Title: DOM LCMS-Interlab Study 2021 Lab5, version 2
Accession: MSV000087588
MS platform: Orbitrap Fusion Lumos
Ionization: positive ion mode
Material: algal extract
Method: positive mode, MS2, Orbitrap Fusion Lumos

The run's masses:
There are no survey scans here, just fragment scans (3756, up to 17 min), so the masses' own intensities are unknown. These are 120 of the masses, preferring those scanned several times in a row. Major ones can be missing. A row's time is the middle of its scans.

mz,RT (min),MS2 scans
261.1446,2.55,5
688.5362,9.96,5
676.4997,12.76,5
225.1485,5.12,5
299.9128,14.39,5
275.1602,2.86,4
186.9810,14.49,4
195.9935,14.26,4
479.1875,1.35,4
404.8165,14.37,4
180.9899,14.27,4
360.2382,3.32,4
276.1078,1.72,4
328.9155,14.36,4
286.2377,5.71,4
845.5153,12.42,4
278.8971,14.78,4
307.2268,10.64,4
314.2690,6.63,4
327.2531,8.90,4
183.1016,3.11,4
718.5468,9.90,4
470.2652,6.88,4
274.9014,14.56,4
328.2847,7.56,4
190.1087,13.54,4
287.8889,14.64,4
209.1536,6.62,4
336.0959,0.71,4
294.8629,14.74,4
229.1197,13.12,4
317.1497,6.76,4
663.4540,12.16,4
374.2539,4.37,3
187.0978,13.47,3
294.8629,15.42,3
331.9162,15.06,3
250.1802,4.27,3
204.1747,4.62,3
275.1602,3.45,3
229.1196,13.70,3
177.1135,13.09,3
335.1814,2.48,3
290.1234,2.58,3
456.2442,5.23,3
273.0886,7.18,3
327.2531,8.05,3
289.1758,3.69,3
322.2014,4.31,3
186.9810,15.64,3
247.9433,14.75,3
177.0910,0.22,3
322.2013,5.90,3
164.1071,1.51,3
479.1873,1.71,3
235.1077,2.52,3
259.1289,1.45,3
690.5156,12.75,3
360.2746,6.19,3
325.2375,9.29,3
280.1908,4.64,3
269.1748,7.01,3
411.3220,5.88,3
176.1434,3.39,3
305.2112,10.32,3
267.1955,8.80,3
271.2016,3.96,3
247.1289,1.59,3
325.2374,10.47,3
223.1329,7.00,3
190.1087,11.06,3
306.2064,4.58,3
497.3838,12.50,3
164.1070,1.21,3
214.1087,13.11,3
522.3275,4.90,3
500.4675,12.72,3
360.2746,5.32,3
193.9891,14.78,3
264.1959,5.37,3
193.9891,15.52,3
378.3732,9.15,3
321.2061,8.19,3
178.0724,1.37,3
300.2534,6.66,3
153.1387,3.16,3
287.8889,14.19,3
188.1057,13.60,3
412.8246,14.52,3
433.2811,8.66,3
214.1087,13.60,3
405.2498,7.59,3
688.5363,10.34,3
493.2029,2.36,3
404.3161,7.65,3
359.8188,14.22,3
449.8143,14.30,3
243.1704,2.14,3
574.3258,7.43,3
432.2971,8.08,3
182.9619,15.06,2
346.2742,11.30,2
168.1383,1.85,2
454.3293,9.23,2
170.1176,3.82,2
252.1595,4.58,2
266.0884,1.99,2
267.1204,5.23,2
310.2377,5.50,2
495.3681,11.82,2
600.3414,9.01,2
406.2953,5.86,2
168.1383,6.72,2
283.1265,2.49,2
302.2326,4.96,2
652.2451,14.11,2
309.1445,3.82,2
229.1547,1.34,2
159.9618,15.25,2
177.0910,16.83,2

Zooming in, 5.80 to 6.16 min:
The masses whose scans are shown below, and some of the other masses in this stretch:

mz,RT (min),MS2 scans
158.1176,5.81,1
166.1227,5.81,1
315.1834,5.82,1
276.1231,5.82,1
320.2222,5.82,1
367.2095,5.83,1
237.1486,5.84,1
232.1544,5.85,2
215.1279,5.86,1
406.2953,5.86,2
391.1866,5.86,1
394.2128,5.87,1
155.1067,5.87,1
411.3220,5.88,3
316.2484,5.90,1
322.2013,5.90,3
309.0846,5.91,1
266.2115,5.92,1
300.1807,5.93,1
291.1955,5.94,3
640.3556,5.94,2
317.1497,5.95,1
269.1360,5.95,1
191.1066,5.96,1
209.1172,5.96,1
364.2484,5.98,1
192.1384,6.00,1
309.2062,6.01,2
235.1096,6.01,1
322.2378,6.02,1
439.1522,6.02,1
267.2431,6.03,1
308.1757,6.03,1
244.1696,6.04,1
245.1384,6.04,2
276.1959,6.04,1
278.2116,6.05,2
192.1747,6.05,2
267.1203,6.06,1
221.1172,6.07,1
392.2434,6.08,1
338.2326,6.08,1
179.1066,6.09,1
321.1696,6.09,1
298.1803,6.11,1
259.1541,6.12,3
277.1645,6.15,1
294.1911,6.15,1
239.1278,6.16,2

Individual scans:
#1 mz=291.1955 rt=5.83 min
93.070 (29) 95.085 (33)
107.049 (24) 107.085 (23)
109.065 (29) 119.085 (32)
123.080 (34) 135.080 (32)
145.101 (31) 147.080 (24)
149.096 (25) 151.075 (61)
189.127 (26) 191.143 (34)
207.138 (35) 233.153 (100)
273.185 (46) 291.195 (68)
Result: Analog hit: Dihydroartemisinin | CC1CCC2C(C)C(O)OC3OC4(C)CCC1C32OO4 | [M+H-2H2O]+ | delta +42.0470 | +C3H6. That gives C18H27O3+. The scaffold is a hypothesis.
Peak assignments: m/z 291.195 C18H27O3+ (precursor); m/z 273.185 C18H25O2+ loss of H2O; m/z 233.153 C15H21O2+ loss of C3H6O; m/z 191.143 C13H19O+; m/z 189.127 C13H17O+; m/z 151.075 C9H11O2+; m/z 149.096 C10H13O+; m/z 147.080 C10H11O+; m/z 145.101 C11H13+; m/z 135.080 C9H11O+; m/z 123.080 C8H11O+; m/z 119.085 C9H11+; m/z 109.065 C7H9O+; m/z 107.085 C8H11+; m/z 95.085 C7H11+; m/z 93.070 C7H9+

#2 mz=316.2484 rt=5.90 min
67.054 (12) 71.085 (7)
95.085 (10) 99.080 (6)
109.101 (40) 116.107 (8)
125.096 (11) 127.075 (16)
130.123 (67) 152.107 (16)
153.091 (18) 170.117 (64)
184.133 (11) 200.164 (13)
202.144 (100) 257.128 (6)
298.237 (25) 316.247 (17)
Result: Best ion formula, uncertain: C17H34NO4+.
Peak assignments: m/z 316.247 C17H34NO4+ (precursor); m/z 298.237 C17H32NO3+ loss of H2O; m/z 202.144 C10H20NO3+; m/z 200.164 C11H22NO2+; m/z 184.133 C10H18NO2+; m/z 170.117 C9H16NO2+; m/z 153.091 C9H13O2+; m/z 152.107 C9H14NO+; m/z 130.123 C7H16NO+; m/z 127.075 C7H11O2+; m/z 125.096 C8H13O+; m/z 116.107 C6H14NO+; m/z 109.101 C8H13+; m/z 99.080 C6H11O+; m/z 95.085 C7H11+; m/z 71.085 C5H11+; m/z 67.054 C5H7+

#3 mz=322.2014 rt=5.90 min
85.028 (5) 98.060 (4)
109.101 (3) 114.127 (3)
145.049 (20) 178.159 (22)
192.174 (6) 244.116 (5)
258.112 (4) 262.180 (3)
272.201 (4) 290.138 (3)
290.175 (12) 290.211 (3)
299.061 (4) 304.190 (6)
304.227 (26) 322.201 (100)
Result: C18H28NO4+; most likely C18H27NO4 as [M+H]+. No structure assigned. This scan alone may not settle the call.
Peak assignments: m/z 322.201 C18H28NO4+ (precursor); m/z 304.190 C18H26NO3+ loss of H2O; m/z 290.175 C17H24NO3+ loss of CH4O; m/z 262.180 C16H24NO2+ loss of C2H4O2; m/z 192.174 C13H22N+; m/z 178.159 C12H20N+; m/z 145.049 C6H9O4+; m/z 114.127 C7H16N+; m/z 109.101 C8H13+; m/z 98.060 C5H8NO+; m/z 85.028 C4H5O2+

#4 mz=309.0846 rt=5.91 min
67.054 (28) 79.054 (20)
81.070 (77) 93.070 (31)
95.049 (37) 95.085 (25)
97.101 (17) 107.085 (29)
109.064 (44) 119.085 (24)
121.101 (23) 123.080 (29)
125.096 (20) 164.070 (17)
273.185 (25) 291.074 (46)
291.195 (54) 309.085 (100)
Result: Precursor loses H2O to 291.074. By mass alone: 125.096 C8H13O+, 123.080 C8H11O+, 119.085 C9H11+, 109.064 C7H9O+, 107.085 C8H11+, 97.101 C7H13+, 95.085 C7H11+, 95.049 C6H7O+, 93.070 C7H9+, 81.070 C6H9+, 79.054 C6H7+, 67.054 C5H7+. No confident formula. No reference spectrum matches.

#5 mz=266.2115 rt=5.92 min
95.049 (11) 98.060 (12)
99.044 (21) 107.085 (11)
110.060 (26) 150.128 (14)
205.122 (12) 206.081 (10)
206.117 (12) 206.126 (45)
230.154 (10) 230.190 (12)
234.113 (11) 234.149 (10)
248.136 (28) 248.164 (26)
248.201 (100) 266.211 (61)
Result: Ion formula C16H28NO2+; adduct and structure open.
Peak assignments: m/z 266.211 C16H28NO2+ (precursor); m/z 248.201 C16H26NO+ loss of H2O; m/z 230.190 C16H24N+ loss of 2 H2O; m/z 150.128 C10H16N+; m/z 110.060 C6H8NO+; m/z 107.085 C8H11+; m/z 99.044 C5H7O2+; m/z 98.060 C5H8NO+; m/z 95.049 C6H7O+

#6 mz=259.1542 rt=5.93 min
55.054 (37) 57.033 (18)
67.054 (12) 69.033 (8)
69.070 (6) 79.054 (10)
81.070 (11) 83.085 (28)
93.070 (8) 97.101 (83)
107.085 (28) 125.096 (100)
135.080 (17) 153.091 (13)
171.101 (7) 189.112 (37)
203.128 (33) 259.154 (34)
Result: C13H23O5+; most likely C13H22O5 as [M+H]+. No structure assigned.
Peak assignments: m/z 259.154 C13H23O5+ (precursor); m/z 203.128 C10H19O4+ loss of C3H4O; m/z 189.112 C9H17O4+ loss of C4H6O; m/z 171.101 C9H15O3+ loss of C4H8O2; m/z 153.091 C9H13O2+; m/z 135.080 C9H11O+; m/z 125.096 C8H13O+; m/z 107.085 C8H11+; m/z 97.101 C7H13+; m/z 93.070 C7H9+; m/z 83.085 C6H11+; m/z 81.070 C6H9+; m/z 79.054 C6H7+; m/z 69.070 C5H9+; m/z 69.033 C4H5O+; m/z 67.054 C5H7+; m/z 57.033 C3H5O+; m/z 55.054 C4H7+
Ranked candidates for C13H22O5 [M+H]+: COC(=O)CCCCCCCC(=O)OCC1CO1 (in silico), p=0.05; 9-[(3-methyloxiran-2-yl)methoxy]-9-oxononanoic acid, CC1OC1COC(=O)CCCCCCCC(=O)O, p=0.04; 10-(oxiran-2-ylmethoxy)-10-oxodecanoic acid, O=C(O)CCCCCCCCC(=O)OCC1CO1, p=0.03; something else, p=0.88

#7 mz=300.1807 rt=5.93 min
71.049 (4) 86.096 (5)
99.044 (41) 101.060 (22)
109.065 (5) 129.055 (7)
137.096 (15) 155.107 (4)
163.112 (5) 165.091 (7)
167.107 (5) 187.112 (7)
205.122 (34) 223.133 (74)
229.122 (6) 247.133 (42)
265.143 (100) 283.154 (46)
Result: C15H26NO5+; most likely C15H22O5 as [M+NH4]+. No structure assigned.
Peak assignments: m/z 283.154 C15H23O5+ loss of NH3; m/z 265.143 C15H21O4+ loss of H2O + NH3; m/z 247.133 C15H19O3+ loss of 2 H2O + NH3; m/z 229.122 C15H17O2+; m/z 223.133 C13H19O3+ loss of C2H7NO2; m/z 205.122 C13H17O2+; m/z 187.112 C13H15O+; m/z 167.107 C10H15O2+; m/z 165.091 C10H13O2+; m/z 163.112 C11H15O+; m/z 155.107 C9H15O2+; m/z 137.096 C9H13O+; m/z 129.055 C6H9O3+; m/z 109.065 C7H9O+; m/z 101.060 C5H9O2+; m/z 99.044 C5H7O2+; m/z 71.049 C4H7O+
Ranked candidates for C15H22O5 [M+NH4]+: 2,5,8,11,14-Pentadecanepentone, CC(=O)CCC(=O)CCC(=O)CCC(=O)CCC(C)=O, p=0.13; something else, p=0.87

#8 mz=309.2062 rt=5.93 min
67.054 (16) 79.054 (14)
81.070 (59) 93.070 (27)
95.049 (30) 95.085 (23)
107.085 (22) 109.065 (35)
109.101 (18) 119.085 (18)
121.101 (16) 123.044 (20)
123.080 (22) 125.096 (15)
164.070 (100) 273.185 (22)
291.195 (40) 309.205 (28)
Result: Ion formula C18H29O4+; adduct and structure open.
Peak assignments: m/z 309.205 C18H29O4+ (precursor); m/z 291.195 C18H27O3+ loss of H2O; m/z 273.185 C18H25O2+ loss of 2 H2O; m/z 125.096 C8H13O+; m/z 123.080 C8H11O+; m/z 123.044 C7H7O2+; m/z 121.101 C9H13+; m/z 119.085 C9H11+; m/z 109.101 C8H13+; m/z 109.065 C7H9O+; m/z 107.085 C8H11+; m/z 95.085 C7H11+; m/z 95.049 C6H7O+; m/z 93.070 C7H9+; m/z 81.070 C6H9+; m/z 79.054 C6H7+; m/z 67.054 C5H7+

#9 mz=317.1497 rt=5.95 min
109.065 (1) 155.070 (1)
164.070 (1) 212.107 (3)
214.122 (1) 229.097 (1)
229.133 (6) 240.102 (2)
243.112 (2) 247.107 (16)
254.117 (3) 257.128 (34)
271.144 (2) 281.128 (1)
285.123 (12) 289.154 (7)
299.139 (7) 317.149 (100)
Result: C17H21N2O4+; most likely C17H20N2O4 as [M+H]+. No structure assigned.
Peak assignments: m/z 317.149 C17H21N2O4+ (precursor); m/z 299.139 C17H19N2O3+ loss of H2O; m/z 289.154 C16H21N2O3+ loss of CO; m/z 285.123 C16H17N2O3+ loss of CH4O; m/z 271.144 C16H19N2O2+ loss of CH2O2; m/z 257.128 C15H17N2O2+ loss of C2H4O2; m/z 254.117 C16H16NO2+ loss of CH5NO2; m/z 247.107 C13H15N2O3+ loss of C4H6O; m/z 243.112 C14H15N2O2+ loss of C3H6O2; m/z 240.102 C15H14NO2+ loss of C2H7NO2; m/z 229.133 C14H17N2O+ loss of C3H4O3; m/z 229.097 C13H13N2O2+ loss of C4H8O2; m/z 212.107 C14H14NO+; m/z 164.070 C9H10NO2+

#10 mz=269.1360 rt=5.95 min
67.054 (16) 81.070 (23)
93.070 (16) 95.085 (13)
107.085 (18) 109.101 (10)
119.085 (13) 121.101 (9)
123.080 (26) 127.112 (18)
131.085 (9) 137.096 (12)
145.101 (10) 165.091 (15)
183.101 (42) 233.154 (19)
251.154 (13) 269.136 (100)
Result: Best ion formula, uncertain: C12H22NaO5+. This spectrum alone may not be enough to confirm it.
Peak assignments: m/z 269.136 C12H22NaO5+ (precursor); m/z 183.101 C10H15O3+; m/z 165.091 C10H13O2+; m/z 145.101 C11H13+; m/z 137.096 C9H13O+; m/z 131.085 C10H11+; m/z 127.112 C8H15O+; m/z 123.080 C8H11O+; m/z 121.101 C9H13+; m/z 119.085 C9H11+; m/z 109.101 C8H13+; m/z 107.085 C8H11+; m/z 95.085 C7H11+; m/z 93.070 C7H9+; m/z 81.070 C6H9+; m/z 67.054 C5H7+

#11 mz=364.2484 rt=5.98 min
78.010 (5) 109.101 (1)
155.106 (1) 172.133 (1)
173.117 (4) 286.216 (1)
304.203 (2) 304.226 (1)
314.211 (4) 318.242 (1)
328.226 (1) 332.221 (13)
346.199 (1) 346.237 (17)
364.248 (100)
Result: C21H34NO4+; most likely C21H33NO4 as [M+H]+. No structure assigned.
Peak assignments: m/z 364.248 C21H34NO4+ (precursor); m/z 346.237 C21H32NO3+ loss of H2O; m/z 332.221 C20H30NO3+ loss of CH4O; m/z 318.242 C20H32NO2+ loss of CH2O2; m/z 314.211 C20H28NO2+; m/z 304.226 C19H30NO2+ loss of C2H4O2; m/z 304.203 C19H28O3+•; m/z 286.216 C19H28NO+ loss of C2H6O3; m/z 173.117 C9H17O3+; m/z 172.133 C9H18NO2+; m/z 155.106 C9H15O2+; m/z 109.101 C8H13+

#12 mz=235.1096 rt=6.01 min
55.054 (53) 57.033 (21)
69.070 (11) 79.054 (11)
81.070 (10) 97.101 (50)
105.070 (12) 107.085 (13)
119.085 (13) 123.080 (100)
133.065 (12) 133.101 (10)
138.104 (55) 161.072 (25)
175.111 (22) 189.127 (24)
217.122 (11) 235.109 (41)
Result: By mass alone: 133.101 C10H13+, 119.085 C9H11+, 107.085 C8H11+, 105.070 C8H9+, 97.101 C7H13+, 81.070 C6H9+, 79.054 C6H7+, 69.070 C5H9+, 57.033 C3H5O+, 55.054 C4H7+. Formula candidates: C10H20O4P+, score 0.23; C12H20KO2+, score 0.10. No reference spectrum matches.

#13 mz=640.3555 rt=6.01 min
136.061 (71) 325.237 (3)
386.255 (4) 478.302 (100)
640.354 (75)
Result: Best ion formula, uncertain: C30H50N5O10+.
Peak assignments: m/z 640.354 C30H50N5O10+ (precursor); m/z 478.302 C24H40N5O5+; m/z 386.255 C21H32N5O2+; m/z 136.061 C5H6N5+

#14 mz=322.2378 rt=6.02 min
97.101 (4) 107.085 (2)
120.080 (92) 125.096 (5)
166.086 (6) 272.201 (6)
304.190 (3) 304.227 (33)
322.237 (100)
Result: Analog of 3-hydroxytetradecanoyl phenylalanine (CCCCCCCCCCCC(O)CC(=O)NC(Cc1ccccc1)C(=O)O); mass difference -70.0419, -C4H6O. Likely C19H31NO3, observed as [M+H]+. The scaffold is a hypothesis.
Peak assignments: m/z 322.237 C19H32NO3+ (precursor); m/z 304.227 C19H30NO2+ loss of H2O; m/z 166.086 C9H12NO2+; m/z 120.080 C8H10N+; m/z 97.101 C7H13+

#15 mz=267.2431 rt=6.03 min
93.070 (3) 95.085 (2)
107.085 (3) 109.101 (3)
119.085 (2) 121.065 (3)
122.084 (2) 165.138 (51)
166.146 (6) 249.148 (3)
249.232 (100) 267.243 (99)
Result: Ion formula C16H31N2O+; adduct and structure open.
Peak assignments: m/z 267.243 C16H31N2O+ (precursor); m/z 249.232 C16H29N2+ loss of H2O; m/z 165.138 C10H17N2+

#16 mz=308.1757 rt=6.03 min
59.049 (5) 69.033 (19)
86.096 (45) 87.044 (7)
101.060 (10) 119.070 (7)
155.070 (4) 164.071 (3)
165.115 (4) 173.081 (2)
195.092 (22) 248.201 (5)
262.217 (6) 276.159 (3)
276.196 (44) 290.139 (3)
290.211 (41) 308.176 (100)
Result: By mass alone: 101.060 C5H9O2+, 87.044 C4H7O2+, 86.096 C5H12N+, 69.033 C4H5O+, 59.049 C3H7O+. No confident formula. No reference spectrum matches.

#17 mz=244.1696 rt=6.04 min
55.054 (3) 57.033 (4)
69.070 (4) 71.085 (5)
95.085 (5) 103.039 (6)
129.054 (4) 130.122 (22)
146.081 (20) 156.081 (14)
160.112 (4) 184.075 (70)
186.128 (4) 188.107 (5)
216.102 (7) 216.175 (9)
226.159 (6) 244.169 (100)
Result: Precursor loses CO to 216.175. By mass alone: 160.112 C11H14N+, 156.081 C11H10N+, 95.085 C7H11+, 71.085 C5H11+, 69.070 C5H9+, 57.033 C3H5O+. No confident formula. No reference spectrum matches.

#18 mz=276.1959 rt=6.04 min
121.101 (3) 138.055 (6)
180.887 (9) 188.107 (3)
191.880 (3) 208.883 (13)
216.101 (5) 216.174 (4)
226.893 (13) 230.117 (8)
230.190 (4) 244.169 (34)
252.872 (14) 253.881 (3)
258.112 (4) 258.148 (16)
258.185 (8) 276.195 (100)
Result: Best ion formula, uncertain: C17H26NO2+.

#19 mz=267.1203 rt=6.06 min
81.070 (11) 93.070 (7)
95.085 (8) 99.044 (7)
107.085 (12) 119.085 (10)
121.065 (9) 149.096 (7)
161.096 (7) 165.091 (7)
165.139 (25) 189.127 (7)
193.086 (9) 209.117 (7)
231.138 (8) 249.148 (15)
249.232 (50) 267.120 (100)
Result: Ion formula C12H20NaO5+; adduct and structure open. Another ion of the same compound would help confirm this.
Peak assignments: m/z 267.120 C12H20NaO5+ (precursor); m/z 209.117 C12H17O3+; m/z 193.086 C11H13O3+; m/z 165.091 C10H13O2+; m/z 161.096 C11H13O+; m/z 149.096 C10H13O+; m/z 121.065 C8H9O+; m/z 119.085 C9H11+; m/z 107.085 C8H11+; m/z 99.044 C5H7O2+; m/z 95.085 C7H11+; m/z 93.070 C7H9+; m/z 81.070 C6H9+

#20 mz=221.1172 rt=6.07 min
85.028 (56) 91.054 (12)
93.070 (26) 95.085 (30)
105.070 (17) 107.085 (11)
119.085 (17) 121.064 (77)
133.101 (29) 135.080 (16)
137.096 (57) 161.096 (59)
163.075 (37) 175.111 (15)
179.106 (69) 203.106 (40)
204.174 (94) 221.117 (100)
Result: Ion formula C13H17O3+; adduct and structure open.
Peak assignments: m/z 221.117 C13H17O3+ (precursor); m/z 203.106 C13H15O2+ loss of H2O; m/z 179.106 C11H15O2+ loss of C2H2O; m/z 175.111 C12H15O+ loss of CH2O2; m/z 163.075 C10H11O2+ loss of C3H6O; m/z 161.096 C11H13O+ loss of C2H4O2; m/z 137.096 C9H13O+ loss of C4H4O2; m/z 135.080 C9H11O+ loss of C4H6O2; m/z 133.101 C10H13+ loss of C3H4O3; m/z 121.064 C8H9O+; m/z 119.085 C9H11+; m/z 107.085 C8H11+; m/z 105.070 C8H9+; m/z 95.085 C7H11+; m/z 93.070 C7H9+; m/z 91.054 C7H7+; m/z 85.028 C4H5O2+
Ranked candidates for C13H16O3 [M+H]+: CC(=O)C=CC12OC1(C)C=CC(=O)C2(C)C, p=0.34; something else, p=0.66

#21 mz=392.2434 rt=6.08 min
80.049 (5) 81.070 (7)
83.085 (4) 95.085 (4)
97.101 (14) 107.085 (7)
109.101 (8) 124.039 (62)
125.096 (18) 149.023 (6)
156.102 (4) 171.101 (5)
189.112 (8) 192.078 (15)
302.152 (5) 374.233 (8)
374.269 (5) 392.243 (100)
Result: Ion formula C22H34NO5+; adduct and structure open.
Peak assignments: m/z 392.243 C22H34NO5+ (precursor); m/z 192.078 C11H12O3+•; m/z 189.112 C9H17O4+; m/z 171.101 C9H15O3+; m/z 156.102 C8H14NO2+; m/z 149.023 C8H5O3+; m/z 125.096 C8H13O+; m/z 124.039 C6H6NO2+; m/z 109.101 C8H13+; m/z 107.085 C8H11+; m/z 97.101 C7H13+; m/z 95.085 C7H11+; m/z 83.085 C6H11+; m/z 81.070 C6H9+; m/z 80.049 C5H6N+

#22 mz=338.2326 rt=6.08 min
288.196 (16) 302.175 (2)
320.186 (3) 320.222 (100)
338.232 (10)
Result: C19H32NO4+; most likely C19H31NO4 as [M+H]+. No structure assigned.
Peak assignments: m/z 338.232 C19H32NO4+ (precursor); m/z 320.222 C19H30NO3+ loss of H2O; m/z 288.196 C18H26NO2+
Ranked candidates for C19H31NO4 [M+H]+: CCCCCC(O)C=Cc1ocnc1CCCCCCC(=O)OC, p=0.48; COC1CCC2CC3N(C)CCC4(C(C)C(=O)CCC34O)C2C1O, p=0.03; something else, p=0.49

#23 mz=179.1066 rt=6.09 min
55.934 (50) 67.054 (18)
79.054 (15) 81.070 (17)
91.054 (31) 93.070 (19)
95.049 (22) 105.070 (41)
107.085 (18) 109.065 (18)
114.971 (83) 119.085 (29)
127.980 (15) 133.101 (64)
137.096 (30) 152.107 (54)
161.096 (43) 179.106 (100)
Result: Ion formula C11H15O2+; adduct and structure open. Possibly formed in the source.
Peak assignments: m/z 179.106 C11H15O2+ (precursor); m/z 161.096 C11H13O+ loss of H2O; m/z 137.096 C9H13O+ loss of C2H2O; m/z 133.101 C10H13+ loss of CH2O2; m/z 119.085 C9H11+ loss of C2H4O2; m/z 109.065 C7H9O+ loss of C4H6O; m/z 107.085 C8H11+ loss of C3H4O2; m/z 105.070 C8H9+ loss of C3H6O2; m/z 95.049 C6H7O+ loss of C5H8O; m/z 93.070 C7H9+ loss of C4H6O2; m/z 91.054 C7H7+ loss of C4H8O2; m/z 81.070 C6H9+ loss of C5H6O2; m/z 79.054 C6H7+; m/z 67.054 C5H7+

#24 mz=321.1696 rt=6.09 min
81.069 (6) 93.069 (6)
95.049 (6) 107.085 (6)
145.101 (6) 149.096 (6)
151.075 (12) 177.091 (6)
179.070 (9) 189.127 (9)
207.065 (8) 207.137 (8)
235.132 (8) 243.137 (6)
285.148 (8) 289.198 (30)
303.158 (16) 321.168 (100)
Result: Ion formula C18H25O5+; adduct and structure open.
Peak assignments: m/z 321.168 C18H25O5+ (precursor); m/z 303.158 C18H23O4+ loss of H2O; m/z 285.148 C18H21O3+ loss of 2 H2O; m/z 243.137 C16H19O2+ loss of C2H6O3; m/z 235.132 C14H19O3+ loss of C4H6O2; m/z 207.137 C13H19O2+; m/z 207.065 C11H11O4+; m/z 189.127 C13H17O+; m/z 179.070 C10H11O3+; m/z 177.091 C11H13O2+; m/z 151.075 C9H11O2+; m/z 149.096 C10H13O+; m/z 145.101 C11H13+; m/z 107.085 C8H11+; m/z 95.049 C6H7O+; m/z 93.069 C7H9+; m/z 81.069 C6H9+

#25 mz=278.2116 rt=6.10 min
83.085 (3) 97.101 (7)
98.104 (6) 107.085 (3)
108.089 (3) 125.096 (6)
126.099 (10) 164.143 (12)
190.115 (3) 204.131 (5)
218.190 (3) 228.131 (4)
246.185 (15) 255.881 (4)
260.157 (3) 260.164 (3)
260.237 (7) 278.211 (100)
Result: Ion formula C17H28NO2+; adduct and structure open.
Peak assignments: m/z 278.211 C17H28NO2+ (precursor); m/z 246.185 C16H24NO+ loss of CH4O; m/z 218.190 C15H24N+ loss of C2H4O2; m/z 164.143 C11H18N+; m/z 125.096 C8H13O+; m/z 107.085 C8H11+; m/z 97.101 C7H13+; m/z 83.085 C6H11+

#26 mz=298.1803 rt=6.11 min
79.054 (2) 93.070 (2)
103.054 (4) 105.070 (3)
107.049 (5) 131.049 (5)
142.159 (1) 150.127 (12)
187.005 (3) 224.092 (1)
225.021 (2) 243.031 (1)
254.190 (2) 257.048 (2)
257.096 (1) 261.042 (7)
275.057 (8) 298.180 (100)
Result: Best ion formula, uncertain: C19H24NO2+.
Peak assignments: m/z 298.180 C19H24NO2+ (precursor); m/z 254.190 C18H24N+ loss of CO2; m/z 150.127 C10H16N+; m/z 131.049 C9H7O+; m/z 107.049 C7H7O+; m/z 105.070 C8H9+; m/z 103.054 C8H7+; m/z 93.070 C7H9+; m/z 79.054 C6H7+

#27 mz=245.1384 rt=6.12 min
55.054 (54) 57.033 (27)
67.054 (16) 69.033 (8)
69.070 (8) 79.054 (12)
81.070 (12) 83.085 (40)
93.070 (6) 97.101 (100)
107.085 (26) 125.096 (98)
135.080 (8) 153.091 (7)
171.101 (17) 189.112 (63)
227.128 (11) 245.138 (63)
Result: Ion formula C12H21O5+; adduct and structure open.
Peak assignments: m/z 245.138 C12H21O5+ (precursor); m/z 227.128 C12H19O4+ loss of H2O; m/z 189.112 C9H17O4+ loss of C3H4O; m/z 171.101 C9H15O3+ loss of C3H6O2; m/z 153.091 C9H13O2+ loss of C3H8O3; m/z 135.080 C9H11O+; m/z 125.096 C8H13O+; m/z 107.085 C8H11+; m/z 97.101 C7H13+; m/z 93.070 C7H9+; m/z 83.085 C6H11+; m/z 81.070 C6H9+; m/z 79.054 C6H7+; m/z 69.070 C5H9+; m/z 69.033 C4H5O+; m/z 67.054 C5H7+; m/z 57.033 C3H5O+; m/z 55.054 C4H7+

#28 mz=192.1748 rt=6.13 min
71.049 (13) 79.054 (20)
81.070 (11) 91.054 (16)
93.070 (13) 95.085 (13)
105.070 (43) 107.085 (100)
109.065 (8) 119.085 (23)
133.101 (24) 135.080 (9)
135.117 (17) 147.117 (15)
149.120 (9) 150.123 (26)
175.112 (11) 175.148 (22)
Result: Ion formula C13H22N+; adduct and structure open.
Peak assignments: m/z 175.148 C13H19+ loss of NH3; m/z 147.117 C11H15+ loss of C2H7N; m/z 135.117 C10H15+ loss of C3H7N; m/z 133.101 C10H13+ loss of C3H9N; m/z 119.085 C9H11+ loss of C4H11N; m/z 107.085 C8H11+ loss of C5H11N; m/z 105.070 C8H9+ loss of C5H13N; m/z 95.085 C7H11+ loss of C6H11N; m/z 93.070 C7H9+ loss of C6H13N; m/z 91.054 C7H7+; m/z 81.070 C6H9+; m/z 79.054 C6H7+

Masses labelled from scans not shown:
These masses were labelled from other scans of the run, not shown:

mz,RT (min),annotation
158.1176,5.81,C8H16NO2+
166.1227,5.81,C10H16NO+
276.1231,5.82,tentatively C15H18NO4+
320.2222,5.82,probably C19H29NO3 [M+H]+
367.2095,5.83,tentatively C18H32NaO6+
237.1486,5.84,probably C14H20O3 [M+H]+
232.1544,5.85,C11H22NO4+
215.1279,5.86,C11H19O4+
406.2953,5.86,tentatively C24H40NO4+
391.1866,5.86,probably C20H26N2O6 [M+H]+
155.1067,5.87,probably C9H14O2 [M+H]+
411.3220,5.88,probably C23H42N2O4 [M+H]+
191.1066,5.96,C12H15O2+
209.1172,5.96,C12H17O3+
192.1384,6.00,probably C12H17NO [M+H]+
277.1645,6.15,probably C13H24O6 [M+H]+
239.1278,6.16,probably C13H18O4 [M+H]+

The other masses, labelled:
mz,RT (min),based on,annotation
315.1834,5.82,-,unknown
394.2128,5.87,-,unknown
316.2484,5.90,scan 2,tentatively C17H34NO4+
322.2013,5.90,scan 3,probably C18H27NO4 [M+H]+
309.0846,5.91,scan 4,unknown
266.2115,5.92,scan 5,C16H28NO2+
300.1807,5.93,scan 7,probably C15H22O5 [M+NH4]+
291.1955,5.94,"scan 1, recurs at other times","C18H27O3+ (perhaps background, or a peak's tail)"
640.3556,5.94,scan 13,tentatively C30H50N5O10+
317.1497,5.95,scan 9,probably C17H20N2O4 [M+H]+
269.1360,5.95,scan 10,tentatively C12H22NaO5+
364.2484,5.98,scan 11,probably C21H33NO4 [M+H]+
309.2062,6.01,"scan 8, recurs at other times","C18H29O4+ (perhaps background, or a peak's tail)"
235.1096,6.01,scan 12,unknown
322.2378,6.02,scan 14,probably C19H31NO3 [M+H]+
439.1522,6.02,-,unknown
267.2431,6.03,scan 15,C16H31N2O+
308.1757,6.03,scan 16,unknown
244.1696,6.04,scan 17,unknown
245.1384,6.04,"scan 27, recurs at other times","C12H21O5+ (perhaps background, or a peak's tail)"
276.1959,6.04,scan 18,tentatively C17H26NO2+
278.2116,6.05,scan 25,C17H28NO2+
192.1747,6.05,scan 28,C13H22N+
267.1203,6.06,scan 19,probably C12H20NaO5+
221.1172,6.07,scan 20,C13H17O3+
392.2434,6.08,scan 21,C22H34NO5+
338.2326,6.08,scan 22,probably C19H31NO4 [M+H]+
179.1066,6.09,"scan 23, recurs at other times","C11H15O2+ (perhaps background, or a peak's tail)"
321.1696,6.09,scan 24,C18H25O5+
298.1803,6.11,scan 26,tentatively C19H24NO2+
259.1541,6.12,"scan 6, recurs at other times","probably C13H22O5 [M+H]+ (perhaps background, or a peak's tail)"
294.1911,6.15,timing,probably [M+NH4]+ of the molecule that gives 277.1645 (C13H24O6)

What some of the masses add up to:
- At 6.15 min, 2 masses probably come from one molecule, C13H24O6: 277.1645 [M+H]+ and 294.1911 [M+NH4]+.